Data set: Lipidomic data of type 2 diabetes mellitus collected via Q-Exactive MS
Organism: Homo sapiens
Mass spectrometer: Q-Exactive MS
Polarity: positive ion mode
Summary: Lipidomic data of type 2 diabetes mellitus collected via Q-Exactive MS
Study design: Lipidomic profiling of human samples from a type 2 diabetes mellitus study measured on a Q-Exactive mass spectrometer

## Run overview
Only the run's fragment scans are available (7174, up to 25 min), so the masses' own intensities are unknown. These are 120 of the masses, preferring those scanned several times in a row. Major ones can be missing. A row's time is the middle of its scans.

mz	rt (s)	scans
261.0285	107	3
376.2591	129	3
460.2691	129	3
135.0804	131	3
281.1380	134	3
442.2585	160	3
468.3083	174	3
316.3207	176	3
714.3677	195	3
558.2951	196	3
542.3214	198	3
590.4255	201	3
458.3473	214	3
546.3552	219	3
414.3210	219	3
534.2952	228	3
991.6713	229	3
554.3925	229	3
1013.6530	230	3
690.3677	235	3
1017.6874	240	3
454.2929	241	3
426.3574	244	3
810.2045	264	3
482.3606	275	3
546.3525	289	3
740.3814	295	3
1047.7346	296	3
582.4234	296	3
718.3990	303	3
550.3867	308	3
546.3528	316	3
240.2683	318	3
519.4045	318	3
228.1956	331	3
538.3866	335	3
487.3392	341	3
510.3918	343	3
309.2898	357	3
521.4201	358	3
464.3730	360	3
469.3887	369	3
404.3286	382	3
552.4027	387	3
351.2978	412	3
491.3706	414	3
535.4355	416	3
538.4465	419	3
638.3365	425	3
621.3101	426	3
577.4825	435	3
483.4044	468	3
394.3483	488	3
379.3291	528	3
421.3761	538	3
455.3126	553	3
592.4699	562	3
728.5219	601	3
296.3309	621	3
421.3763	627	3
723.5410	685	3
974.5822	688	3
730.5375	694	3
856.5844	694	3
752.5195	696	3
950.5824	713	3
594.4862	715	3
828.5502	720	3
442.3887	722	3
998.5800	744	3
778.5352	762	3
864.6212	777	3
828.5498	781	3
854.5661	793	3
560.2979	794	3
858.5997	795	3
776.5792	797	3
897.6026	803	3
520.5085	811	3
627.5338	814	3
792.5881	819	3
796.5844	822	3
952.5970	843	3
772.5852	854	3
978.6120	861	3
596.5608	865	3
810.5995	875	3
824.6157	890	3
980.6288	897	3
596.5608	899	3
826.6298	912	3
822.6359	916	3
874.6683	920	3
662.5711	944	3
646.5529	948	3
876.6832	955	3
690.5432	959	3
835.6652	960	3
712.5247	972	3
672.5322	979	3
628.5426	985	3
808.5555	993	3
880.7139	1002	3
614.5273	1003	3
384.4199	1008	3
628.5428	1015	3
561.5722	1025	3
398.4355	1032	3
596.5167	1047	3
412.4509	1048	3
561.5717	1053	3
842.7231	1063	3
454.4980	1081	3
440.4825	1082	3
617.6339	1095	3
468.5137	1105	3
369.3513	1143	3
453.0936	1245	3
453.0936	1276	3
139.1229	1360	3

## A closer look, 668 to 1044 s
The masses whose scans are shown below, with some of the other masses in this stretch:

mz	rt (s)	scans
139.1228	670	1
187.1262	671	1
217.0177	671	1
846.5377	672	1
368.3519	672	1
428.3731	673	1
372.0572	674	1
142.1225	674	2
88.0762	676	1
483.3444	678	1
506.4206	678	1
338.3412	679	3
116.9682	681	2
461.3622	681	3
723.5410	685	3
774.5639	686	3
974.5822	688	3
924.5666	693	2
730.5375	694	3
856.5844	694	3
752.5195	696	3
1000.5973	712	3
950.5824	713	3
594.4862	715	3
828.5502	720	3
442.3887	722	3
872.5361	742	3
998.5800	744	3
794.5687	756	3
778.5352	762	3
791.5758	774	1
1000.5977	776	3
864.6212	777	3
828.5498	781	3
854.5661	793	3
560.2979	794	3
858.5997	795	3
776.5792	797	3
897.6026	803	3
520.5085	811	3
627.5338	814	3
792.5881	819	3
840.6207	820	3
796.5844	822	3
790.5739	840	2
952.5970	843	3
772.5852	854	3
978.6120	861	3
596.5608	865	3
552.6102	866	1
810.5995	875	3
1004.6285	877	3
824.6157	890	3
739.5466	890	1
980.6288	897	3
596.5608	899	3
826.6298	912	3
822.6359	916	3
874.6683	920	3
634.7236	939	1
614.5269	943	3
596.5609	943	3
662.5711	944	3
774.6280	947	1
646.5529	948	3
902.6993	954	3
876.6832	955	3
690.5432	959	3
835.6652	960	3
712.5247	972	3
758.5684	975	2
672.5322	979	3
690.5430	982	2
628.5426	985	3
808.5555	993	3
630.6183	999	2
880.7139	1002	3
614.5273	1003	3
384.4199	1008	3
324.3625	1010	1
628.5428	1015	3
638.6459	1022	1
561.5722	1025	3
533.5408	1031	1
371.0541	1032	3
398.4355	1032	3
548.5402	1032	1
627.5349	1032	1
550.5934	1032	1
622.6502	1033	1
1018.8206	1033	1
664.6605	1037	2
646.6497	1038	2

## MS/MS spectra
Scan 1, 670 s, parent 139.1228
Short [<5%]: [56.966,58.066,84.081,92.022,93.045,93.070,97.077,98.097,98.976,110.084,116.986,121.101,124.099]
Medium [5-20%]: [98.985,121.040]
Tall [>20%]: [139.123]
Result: Best ion formula, uncertain: C8H15N2+. The call may need more than this one scan.

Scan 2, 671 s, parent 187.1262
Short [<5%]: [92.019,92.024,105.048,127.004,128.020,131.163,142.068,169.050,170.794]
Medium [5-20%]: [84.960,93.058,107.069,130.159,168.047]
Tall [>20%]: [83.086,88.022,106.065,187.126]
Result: [M+H]+ of C9H18N2S; a weak lead is 3-cyclohexyl-1,1-dimethylthiourea, CN(C)C(=S)NC1CCCCC1 or something close to it.
Ranked candidates for C9H18N2S [M+H]+: 3-cyclohexyl-1,1-dimethylthiourea, CN(C)C(=S)NC1CCCCC1 (36%) | none of these (64%)
Annotated peaks: 83.086 C6H11+ | 88.022 C3H6NS+ (C6H13N lost) | 93.058 C6H7N+• | 187.126 precursor

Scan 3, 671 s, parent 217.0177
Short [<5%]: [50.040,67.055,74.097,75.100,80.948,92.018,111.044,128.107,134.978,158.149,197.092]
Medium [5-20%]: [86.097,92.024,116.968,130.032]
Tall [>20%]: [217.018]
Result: Fragments with one fitting formula: 111.044 C6H7O2+, 92.024 C4H2N3+. No formula scored well. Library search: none.

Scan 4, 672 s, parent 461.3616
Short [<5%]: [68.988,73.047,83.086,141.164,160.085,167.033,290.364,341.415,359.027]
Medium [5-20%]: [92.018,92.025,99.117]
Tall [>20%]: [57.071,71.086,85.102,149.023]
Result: [M+H]+ of C29H48O4; a weak lead is CC(C)CCCCCCCCOC(=O)c1ccccc1C(=O)OCCCCCCCC(C)C or something close to it.
Ranked candidates for C29H48O4 [M+H]+: CC(C)CCCCCCCCOC(=O)c1ccccc1C(=O)OCCCCCCCC(C)C (16%) | 1-O-decyl 2-O-undecyl benzene-1,2-dicarboxylate, CCCCCCCCCCCOC(=O)c1ccccc1C(=O)OCCCCCCCCCC (8%) | CC(C)CCCCCCCCCCOC(=O)c1ccccc1C(=O)OCCCCCC(C)C (5%) | 1-O-decyl 2-O-(9-methyldecyl) benzene-1,2-dicarboxylate, CCCCCCCCCCOC(=O)c1ccccc1C(=O)OCCCCCCCCC(C)C (4%) | 2-O-(8-methylnonyl) 1-O-undecyl benzene-1,2-dicarboxylate, CCCCCCCCCCCOC(=O)c1ccccc1C(=O)OCCCCCCCC(C)C (3%) | none of these (64%)
Annotated peaks: 57.071 C4H9+ | 71.086 C5H11+ | 85.102 C6H13+ | 99.117 C7H15+ | 149.023 C8H5O3+

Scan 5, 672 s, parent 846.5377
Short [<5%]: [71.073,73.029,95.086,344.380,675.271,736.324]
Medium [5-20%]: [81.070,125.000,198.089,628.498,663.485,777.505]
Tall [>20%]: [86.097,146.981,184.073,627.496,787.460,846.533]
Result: Fragments with one fitting formula: 86.097 C5H12N+, 81.070 C6H9+. No formula scored well. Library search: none.

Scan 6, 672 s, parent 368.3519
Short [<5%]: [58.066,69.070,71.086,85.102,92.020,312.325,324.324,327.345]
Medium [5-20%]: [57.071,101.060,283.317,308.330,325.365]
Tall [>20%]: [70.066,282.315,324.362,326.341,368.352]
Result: Ion formula C23H46NO2+; adduct and structure open.

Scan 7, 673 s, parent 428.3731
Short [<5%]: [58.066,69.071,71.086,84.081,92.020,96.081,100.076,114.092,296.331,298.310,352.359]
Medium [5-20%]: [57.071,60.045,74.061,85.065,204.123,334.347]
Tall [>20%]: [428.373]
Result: Ion formula C25H50NO4+; adduct and structure open.
Annotated peaks: 57.071 C4H9+ | 58.066 C3H8N+ | 60.045 C2H6NO+ | 69.071 C5H9+ | 71.086 C5H11+ | 74.061 C3H8NO+ | 84.081 C5H10N+ | 85.065 C5H9O+ | 96.081 C6H10N+ | 100.076 C5H10NO+ | 114.092 C6H12NO+ | 204.123 C9H18NO4+ | 296.331 C20H42N+ | 352.359 C23H46NO+ (C2H4O3 lost) | 428.373 precursor

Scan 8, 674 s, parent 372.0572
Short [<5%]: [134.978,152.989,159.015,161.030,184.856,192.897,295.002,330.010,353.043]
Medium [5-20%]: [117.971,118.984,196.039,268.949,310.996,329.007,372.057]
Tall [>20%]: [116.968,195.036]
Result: Candidate ion formulas, none certain: C16H16FKN3O2S+ 0.62. The first would be C16H16FN3O2S as [M+K]+. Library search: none.

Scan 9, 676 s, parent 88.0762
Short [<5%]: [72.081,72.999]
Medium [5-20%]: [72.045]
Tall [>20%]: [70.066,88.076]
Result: C4H10NO+; most likely C4H9NO as [M+H]+. No structure assigned.
Annotated peaks: 70.066 C4H8N+ (H2O lost) | 72.045 C3H6NO+ (CH4 lost) | 88.076 precursor

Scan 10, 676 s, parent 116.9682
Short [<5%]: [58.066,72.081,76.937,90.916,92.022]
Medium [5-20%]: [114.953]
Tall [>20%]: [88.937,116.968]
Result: Reads as inorganic or metal-containing ion.

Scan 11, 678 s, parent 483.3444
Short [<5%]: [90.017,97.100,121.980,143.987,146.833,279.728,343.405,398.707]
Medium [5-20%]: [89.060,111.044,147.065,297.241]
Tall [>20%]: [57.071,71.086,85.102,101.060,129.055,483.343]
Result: C29H48NaO4+; most likely C29H48O4 as [M+Na]+. No structure assigned. This ion alone may not settle the call.
Annotated peaks: 57.071 C4H9+ | 71.086 C5H11+ | 85.102 C6H13+ | 101.060 C5H9O2+ | 111.044 C6H7O2+ | 129.055 C6H9O3+ | 147.065 C6H11O4+ | 297.241 C16H34NaO3+ | 483.343 precursor

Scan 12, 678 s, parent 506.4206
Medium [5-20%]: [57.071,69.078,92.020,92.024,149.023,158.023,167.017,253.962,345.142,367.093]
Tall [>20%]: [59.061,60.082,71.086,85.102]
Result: Best ion formula, uncertain: C31H56NO4+. The call may need more than this one scan.
Annotated peaks: 57.071 C4H9+ | 71.086 C5H11+ | 85.102 C6H13+ | 149.023 C8H5O3+

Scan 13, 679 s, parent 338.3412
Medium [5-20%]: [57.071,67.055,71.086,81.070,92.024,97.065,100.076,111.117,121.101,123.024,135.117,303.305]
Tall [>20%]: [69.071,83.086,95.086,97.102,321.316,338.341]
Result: C22H44NO+; most likely C22H43NO as [M+H]+. No structure assigned.
Annotated peaks: 57.071 C4H9+ | 67.055 C5H7+ | 69.071 C5H9+ | 71.086 C5H11+ | 81.070 C6H9+ | 83.086 C6H11+ | 95.086 C7H11+ | 97.065 C6H9O+ | 97.102 C7H13+ | 100.076 C5H10NO+ | 111.117 C8H15+ | 121.101 C9H13+ | 135.117 C10H15+ | 303.305 C22H39+ (H2O + NH3 lost) | 321.316 C22H41O+ (NH3 lost) | 338.341 precursor

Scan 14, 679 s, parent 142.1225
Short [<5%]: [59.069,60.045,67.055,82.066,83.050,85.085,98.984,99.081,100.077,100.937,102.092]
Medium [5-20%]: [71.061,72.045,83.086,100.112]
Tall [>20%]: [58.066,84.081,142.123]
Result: C8H16NO+; most likely C8H15NO as [M+H]+. No structure assigned.
Annotated peaks: 58.066 C3H8N+ (C5H8O lost) | 72.045 C3H6NO+ (C5H10 lost) | 83.086 C6H11+ (C2H5NO lost) | 84.081 C5H10N+ (C3H6O lost) | 100.112 C6H14N+ (C2H2O lost) | 142.123 precursor

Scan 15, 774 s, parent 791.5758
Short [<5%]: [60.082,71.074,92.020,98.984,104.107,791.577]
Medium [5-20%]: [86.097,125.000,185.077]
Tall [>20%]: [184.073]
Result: Likely the lipid PC O-38:7 (C46H80NO7P, [M+H]+). What was isolated is the M+1 isotope of that ion.

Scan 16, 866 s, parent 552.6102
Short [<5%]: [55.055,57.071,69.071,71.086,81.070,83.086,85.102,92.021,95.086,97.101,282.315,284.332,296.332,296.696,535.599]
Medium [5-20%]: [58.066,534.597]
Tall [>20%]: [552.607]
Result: C37H78NO+; most likely C37H77NO as [M+H]+. No structure assigned.
Ranked candidates for C37H77NO [M+H]+: CCCCCCCCCCCCCCCCCCN(C)CC(O)CCCCCCCCCCCCCCCC (in silico) (12%) | none of these (88%)
Annotated peaks: 55.055 C4H7+ | 57.071 C4H9+ | 58.066 C3H8N+ | 69.071 C5H9+ | 71.086 C5H11+ | 83.086 C6H11+ | 85.102 C6H13+ | 95.086 C7H11+ | 97.101 C7H13+ | 284.332 C19H42N+ | 296.332 C20H42N+ | 552.607 precursor

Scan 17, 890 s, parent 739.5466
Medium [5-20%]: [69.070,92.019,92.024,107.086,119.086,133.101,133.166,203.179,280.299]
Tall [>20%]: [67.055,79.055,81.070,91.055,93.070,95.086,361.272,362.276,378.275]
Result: Ion formula C42H77NO7P+; adduct and structure open. What was isolated is the M+1 isotope of that ion.

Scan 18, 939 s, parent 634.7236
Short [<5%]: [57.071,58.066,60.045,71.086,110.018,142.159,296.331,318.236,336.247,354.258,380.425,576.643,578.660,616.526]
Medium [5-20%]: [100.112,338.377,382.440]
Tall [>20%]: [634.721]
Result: [M]+ of C44H92N; a weak lead is dibutyl(dioctadecyl)azanium, CCCCCCCCCCCCCCCCCC[N+](CCCC)(CCCC)CCCCCCCCCCCCCCCCCC or something close to it.

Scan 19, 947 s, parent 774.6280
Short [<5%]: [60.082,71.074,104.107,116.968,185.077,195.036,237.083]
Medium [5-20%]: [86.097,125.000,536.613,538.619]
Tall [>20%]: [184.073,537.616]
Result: Tentatively the lipid PC O-36:2 (C44H86NO7P, [M+H]+). What was isolated is the M+2 isotope of that ion.

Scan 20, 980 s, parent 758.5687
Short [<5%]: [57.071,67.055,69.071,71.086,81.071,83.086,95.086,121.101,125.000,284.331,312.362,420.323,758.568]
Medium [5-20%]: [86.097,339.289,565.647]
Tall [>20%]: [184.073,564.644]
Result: Ion formula C42H81NO8P+; adduct and structure open. Some main peaks are unassigned, so the spectrum may be mixed.

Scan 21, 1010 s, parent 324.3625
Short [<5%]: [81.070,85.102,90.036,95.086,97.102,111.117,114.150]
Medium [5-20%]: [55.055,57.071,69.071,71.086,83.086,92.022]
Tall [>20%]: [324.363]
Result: Ion formula C22H46N+; adduct and structure open.
Annotated peaks: 55.055 C4H7+ | 57.071 C4H9+ | 69.071 C5H9+ | 71.086 C5H11+ | 81.070 C6H9+ | 83.086 C6H11+ | 85.102 C6H13+ | 95.086 C7H11+ | 97.102 C7H13+ | 111.117 C8H15+ | 324.363 precursor

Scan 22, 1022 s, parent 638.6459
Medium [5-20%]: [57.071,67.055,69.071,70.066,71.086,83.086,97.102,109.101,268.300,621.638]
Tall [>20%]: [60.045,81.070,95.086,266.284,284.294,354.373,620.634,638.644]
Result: Tentatively the lipid Cer 41:0;O2 (C41H83NO3, [M+H]+).
Annotated peaks: 57.071 C4H9+ | 60.045 C2H6NO+ | 67.055 C5H7+ | 69.071 C5H9+ | 70.066 C4H8N+ | 71.086 C5H11+ | 81.070 C6H9+ | 83.086 C6H11+ | 95.086 C7H11+ | 97.102 C7H13+ | 109.101 C8H13+ | 268.300 C18H38N+ | 354.373 C23H48NO+ | 620.634 C41H82NO2+ (H2O lost) | 638.644 precursor

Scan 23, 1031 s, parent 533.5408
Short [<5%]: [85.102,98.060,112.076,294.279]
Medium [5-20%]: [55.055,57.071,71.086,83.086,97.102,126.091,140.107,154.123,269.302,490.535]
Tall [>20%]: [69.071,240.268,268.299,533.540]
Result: Best ion formula, uncertain: C35H69N2O+.

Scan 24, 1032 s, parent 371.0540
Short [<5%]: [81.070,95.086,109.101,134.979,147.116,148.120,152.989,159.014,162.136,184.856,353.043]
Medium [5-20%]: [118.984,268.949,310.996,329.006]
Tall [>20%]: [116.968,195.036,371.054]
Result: Reads as metal adduct ion.

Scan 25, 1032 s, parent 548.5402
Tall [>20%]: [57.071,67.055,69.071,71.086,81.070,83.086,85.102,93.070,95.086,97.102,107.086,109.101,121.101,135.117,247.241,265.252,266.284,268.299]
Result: Best ion formula, uncertain: C36H70NO2+.
Ranked candidates for C36H69NO2 [M+H]+: [[(Z)-octadec-9-enyl]amino] (Z)-octadec-9-enoate, CCCCCCCCC=CCCCCCCCCNOC(=O)CCCCCCCC=CCCCCCCCC (10%) | [(Z)-18-aminooctadec-9-enyl] (Z)-octadec-9-enoate, CCCCCCCCC=CCCCCCCCC(=O)OCCCCCCCCC=CCCCCCCCCN (5%) | none of these (85%)
Annotated peaks: 57.071 C4H9+ | 67.055 C5H7+ | 69.071 C5H9+ | 71.086 C5H11+ | 81.070 C6H9+ | 83.086 C6H11+ | 85.102 C6H13+ | 93.070 C7H9+ | 95.086 C7H11+ | 97.102 C7H13+ | 107.086 C8H11+ | 109.101 C8H13+ | 121.101 C9H13+ | 135.117 C10H15+

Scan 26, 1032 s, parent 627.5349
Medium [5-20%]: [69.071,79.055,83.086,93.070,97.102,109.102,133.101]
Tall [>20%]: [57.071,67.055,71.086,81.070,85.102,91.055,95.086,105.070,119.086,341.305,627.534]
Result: Best ion formula, uncertain: C41H71O4+.
Annotated peaks: 57.071 C4H9+ | 67.055 C5H7+ | 69.071 C5H9+ | 71.086 C5H11+ | 79.055 C6H7+ | 81.070 C6H9+ | 83.086 C6H11+ | 85.102 C6H13+ | 91.055 C7H7+ | 93.070 C7H9+ | 95.086 C7H11+ | 97.102 C7H13+ | 105.070 C8H9+ | 109.102 C8H13+ | 119.086 C9H11+ | 133.101 C10H13+ | 341.305 C21H41O3+ | 627.534 precursor

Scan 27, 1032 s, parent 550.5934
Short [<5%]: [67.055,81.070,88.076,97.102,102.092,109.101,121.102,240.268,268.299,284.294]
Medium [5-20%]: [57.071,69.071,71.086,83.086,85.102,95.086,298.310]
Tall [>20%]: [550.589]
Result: Fragments with one fitting formula: 121.102 C9H13+, 109.101 C8H13+, 102.092 C5H12NO+, 97.102 C7H13+, 95.086 C7H11+, 88.076 C4H10NO+, 85.102 C6H13+, 83.086 C6H11+, 81.070 C6H9+, 71.086 C5H11+, 69.071 C5H9+. No formula scored well. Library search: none.

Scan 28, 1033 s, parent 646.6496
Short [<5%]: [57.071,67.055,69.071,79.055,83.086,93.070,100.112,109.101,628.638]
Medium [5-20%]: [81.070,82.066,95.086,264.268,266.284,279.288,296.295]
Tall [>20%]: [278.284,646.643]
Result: Ion formula C43H84NO2+; adduct and structure open.

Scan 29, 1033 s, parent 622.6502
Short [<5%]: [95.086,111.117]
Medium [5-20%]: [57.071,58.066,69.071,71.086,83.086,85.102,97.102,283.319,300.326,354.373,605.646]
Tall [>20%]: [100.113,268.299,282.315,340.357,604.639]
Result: Best ion formula, uncertain: C41H84NO2+. This scan alone may not settle the call.

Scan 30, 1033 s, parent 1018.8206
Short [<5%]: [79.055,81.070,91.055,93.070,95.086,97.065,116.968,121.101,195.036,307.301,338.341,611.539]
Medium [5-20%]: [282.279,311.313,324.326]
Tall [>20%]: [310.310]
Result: Best ion formula, uncertain: C61H113NO8P+.

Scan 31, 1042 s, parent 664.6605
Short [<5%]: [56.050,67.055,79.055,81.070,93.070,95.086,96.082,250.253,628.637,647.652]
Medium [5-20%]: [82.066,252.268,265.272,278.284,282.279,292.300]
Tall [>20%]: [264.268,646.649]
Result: Cer 18:1;O2/25:0, C43H85NO3, [M+H]+; ceramide by its class-specific fragments.
Annotated peaks: 82.066 C5H8N+ | 252.268 C17H34N+ | 282.279 C18H36NO+ | 292.300 C20H38N+ | 646.649 C43H84NO2+ (H2O lost)

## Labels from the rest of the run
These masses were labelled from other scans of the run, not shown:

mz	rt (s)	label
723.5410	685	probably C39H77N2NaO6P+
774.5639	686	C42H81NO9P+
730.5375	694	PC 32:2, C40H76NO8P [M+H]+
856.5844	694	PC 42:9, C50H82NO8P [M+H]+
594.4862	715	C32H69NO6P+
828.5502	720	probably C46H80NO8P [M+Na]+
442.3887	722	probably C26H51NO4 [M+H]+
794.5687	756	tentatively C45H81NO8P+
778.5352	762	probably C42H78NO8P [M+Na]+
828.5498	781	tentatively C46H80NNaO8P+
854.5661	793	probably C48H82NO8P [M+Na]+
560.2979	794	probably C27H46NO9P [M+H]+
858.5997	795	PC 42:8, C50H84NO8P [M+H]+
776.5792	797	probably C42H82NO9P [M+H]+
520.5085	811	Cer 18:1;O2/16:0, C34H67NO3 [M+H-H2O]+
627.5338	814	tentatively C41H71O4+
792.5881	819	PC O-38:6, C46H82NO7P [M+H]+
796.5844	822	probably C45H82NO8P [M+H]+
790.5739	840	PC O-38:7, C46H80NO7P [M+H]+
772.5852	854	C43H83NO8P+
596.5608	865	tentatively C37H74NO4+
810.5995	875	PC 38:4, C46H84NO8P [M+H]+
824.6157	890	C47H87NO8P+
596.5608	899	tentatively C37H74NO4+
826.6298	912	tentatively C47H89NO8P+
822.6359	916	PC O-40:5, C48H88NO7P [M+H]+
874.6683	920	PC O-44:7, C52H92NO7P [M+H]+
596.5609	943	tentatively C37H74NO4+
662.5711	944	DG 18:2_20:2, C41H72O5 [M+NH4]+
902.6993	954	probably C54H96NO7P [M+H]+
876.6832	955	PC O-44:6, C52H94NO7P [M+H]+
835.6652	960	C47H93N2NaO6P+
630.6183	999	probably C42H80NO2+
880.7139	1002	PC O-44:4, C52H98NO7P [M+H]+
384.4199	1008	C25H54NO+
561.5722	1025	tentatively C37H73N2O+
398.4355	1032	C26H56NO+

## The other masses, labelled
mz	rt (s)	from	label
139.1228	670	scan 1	tentatively C8H15N2+
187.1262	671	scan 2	tentatively 3-cyclohexyl-1,1-dimethylthiourea or an isomer, C9H18N2S [M+H]+
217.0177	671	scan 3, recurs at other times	unknown (perhaps background, or a peak's tail)
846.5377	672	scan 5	unknown
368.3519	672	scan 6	probably C23H46NO2+
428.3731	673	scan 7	C25H50NO4+
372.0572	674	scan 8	unknown
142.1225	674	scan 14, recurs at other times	probably C8H15NO [M+H]+ (perhaps background, or a peak's tail)
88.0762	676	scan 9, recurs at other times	probably C4H9NO [M+H]+ (perhaps background, or a peak's tail)
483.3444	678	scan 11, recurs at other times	probably C29H48O4 [M+Na]+ (perhaps background, or a peak's tail)
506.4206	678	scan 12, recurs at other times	tentatively C31H56NO4+ (perhaps background, or a peak's tail)
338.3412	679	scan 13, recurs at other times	probably C22H43NO [M+H]+ (perhaps background, or a peak's tail)
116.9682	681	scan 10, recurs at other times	probably an inorganic or metal-containing ion (perhaps background, or a peak's tail)
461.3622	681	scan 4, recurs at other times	tentatively CC(C)CCCCCCCCOC(=O)c1ccccc1C(=O)OCCCCCCCC(C)C or an isomer, C29H48O4 [M+H]+, usually a lab contaminant (perhaps background, or a peak's tail)
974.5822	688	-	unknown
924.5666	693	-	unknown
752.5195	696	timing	probably [M+Na]+ of the molecule that gives 730.5375 (PC 32:2)
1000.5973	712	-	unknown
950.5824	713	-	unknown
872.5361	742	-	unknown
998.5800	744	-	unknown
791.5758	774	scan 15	perhaps an isotope peak of C46H81NO7P+
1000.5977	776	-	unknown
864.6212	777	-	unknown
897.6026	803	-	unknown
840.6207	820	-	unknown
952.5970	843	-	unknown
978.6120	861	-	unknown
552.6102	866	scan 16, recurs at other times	probably C37H77NO [M+H]+ (perhaps background, or a peak's tail)
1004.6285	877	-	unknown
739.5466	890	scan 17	perhaps an isotope peak of C42H77NO7P+
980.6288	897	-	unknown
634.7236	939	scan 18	tentatively dibutyl(dioctadecyl)azanium or an isomer, C44H92N [M]+
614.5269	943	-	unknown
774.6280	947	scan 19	perhaps an isotope peak of C44H87NO7P+
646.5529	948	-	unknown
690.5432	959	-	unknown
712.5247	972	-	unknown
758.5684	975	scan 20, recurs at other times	probably C42H81NO8P+ (the spectrum may be mixed) (perhaps background, or a peak's tail)
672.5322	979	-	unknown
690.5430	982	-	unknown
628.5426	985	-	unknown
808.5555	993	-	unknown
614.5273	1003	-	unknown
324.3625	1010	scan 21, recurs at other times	C22H46N+ (perhaps background, or a peak's tail)
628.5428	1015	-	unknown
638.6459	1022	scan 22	tentatively Cer 41:0;O2, C41H83NO3 [M+H]+
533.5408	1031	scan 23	tentatively C35H69N2O+
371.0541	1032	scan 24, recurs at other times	probably a metal adduct ion (perhaps background, or a peak's tail)
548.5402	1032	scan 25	tentatively C36H70NO2+
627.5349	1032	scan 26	tentatively C41H71O4+
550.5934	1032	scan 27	unknown
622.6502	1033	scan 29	tentatively C41H84NO2+
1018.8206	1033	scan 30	tentatively C61H113NO8P+
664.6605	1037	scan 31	Cer 18:1;O2/25:0, C43H85NO3 [M+H]+
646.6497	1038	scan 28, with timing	probably [M+H-H2O]+ of the molecule that gives 664.6605 (Cer 18:1;O2/25:0)

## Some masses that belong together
- At 694 s, 2 masses probably come from one molecule, PC 32:2 (C40H76NO8P): 730.5375 [M+H]+ and 752.5195 [M+Na]+.
- At 1037 s, 2 masses probably come from one molecule, Cer 18:1;O2/25:0 (C43H85NO3): 664.6605 [M+H]+ and 646.6497 [M+H-H2O]+.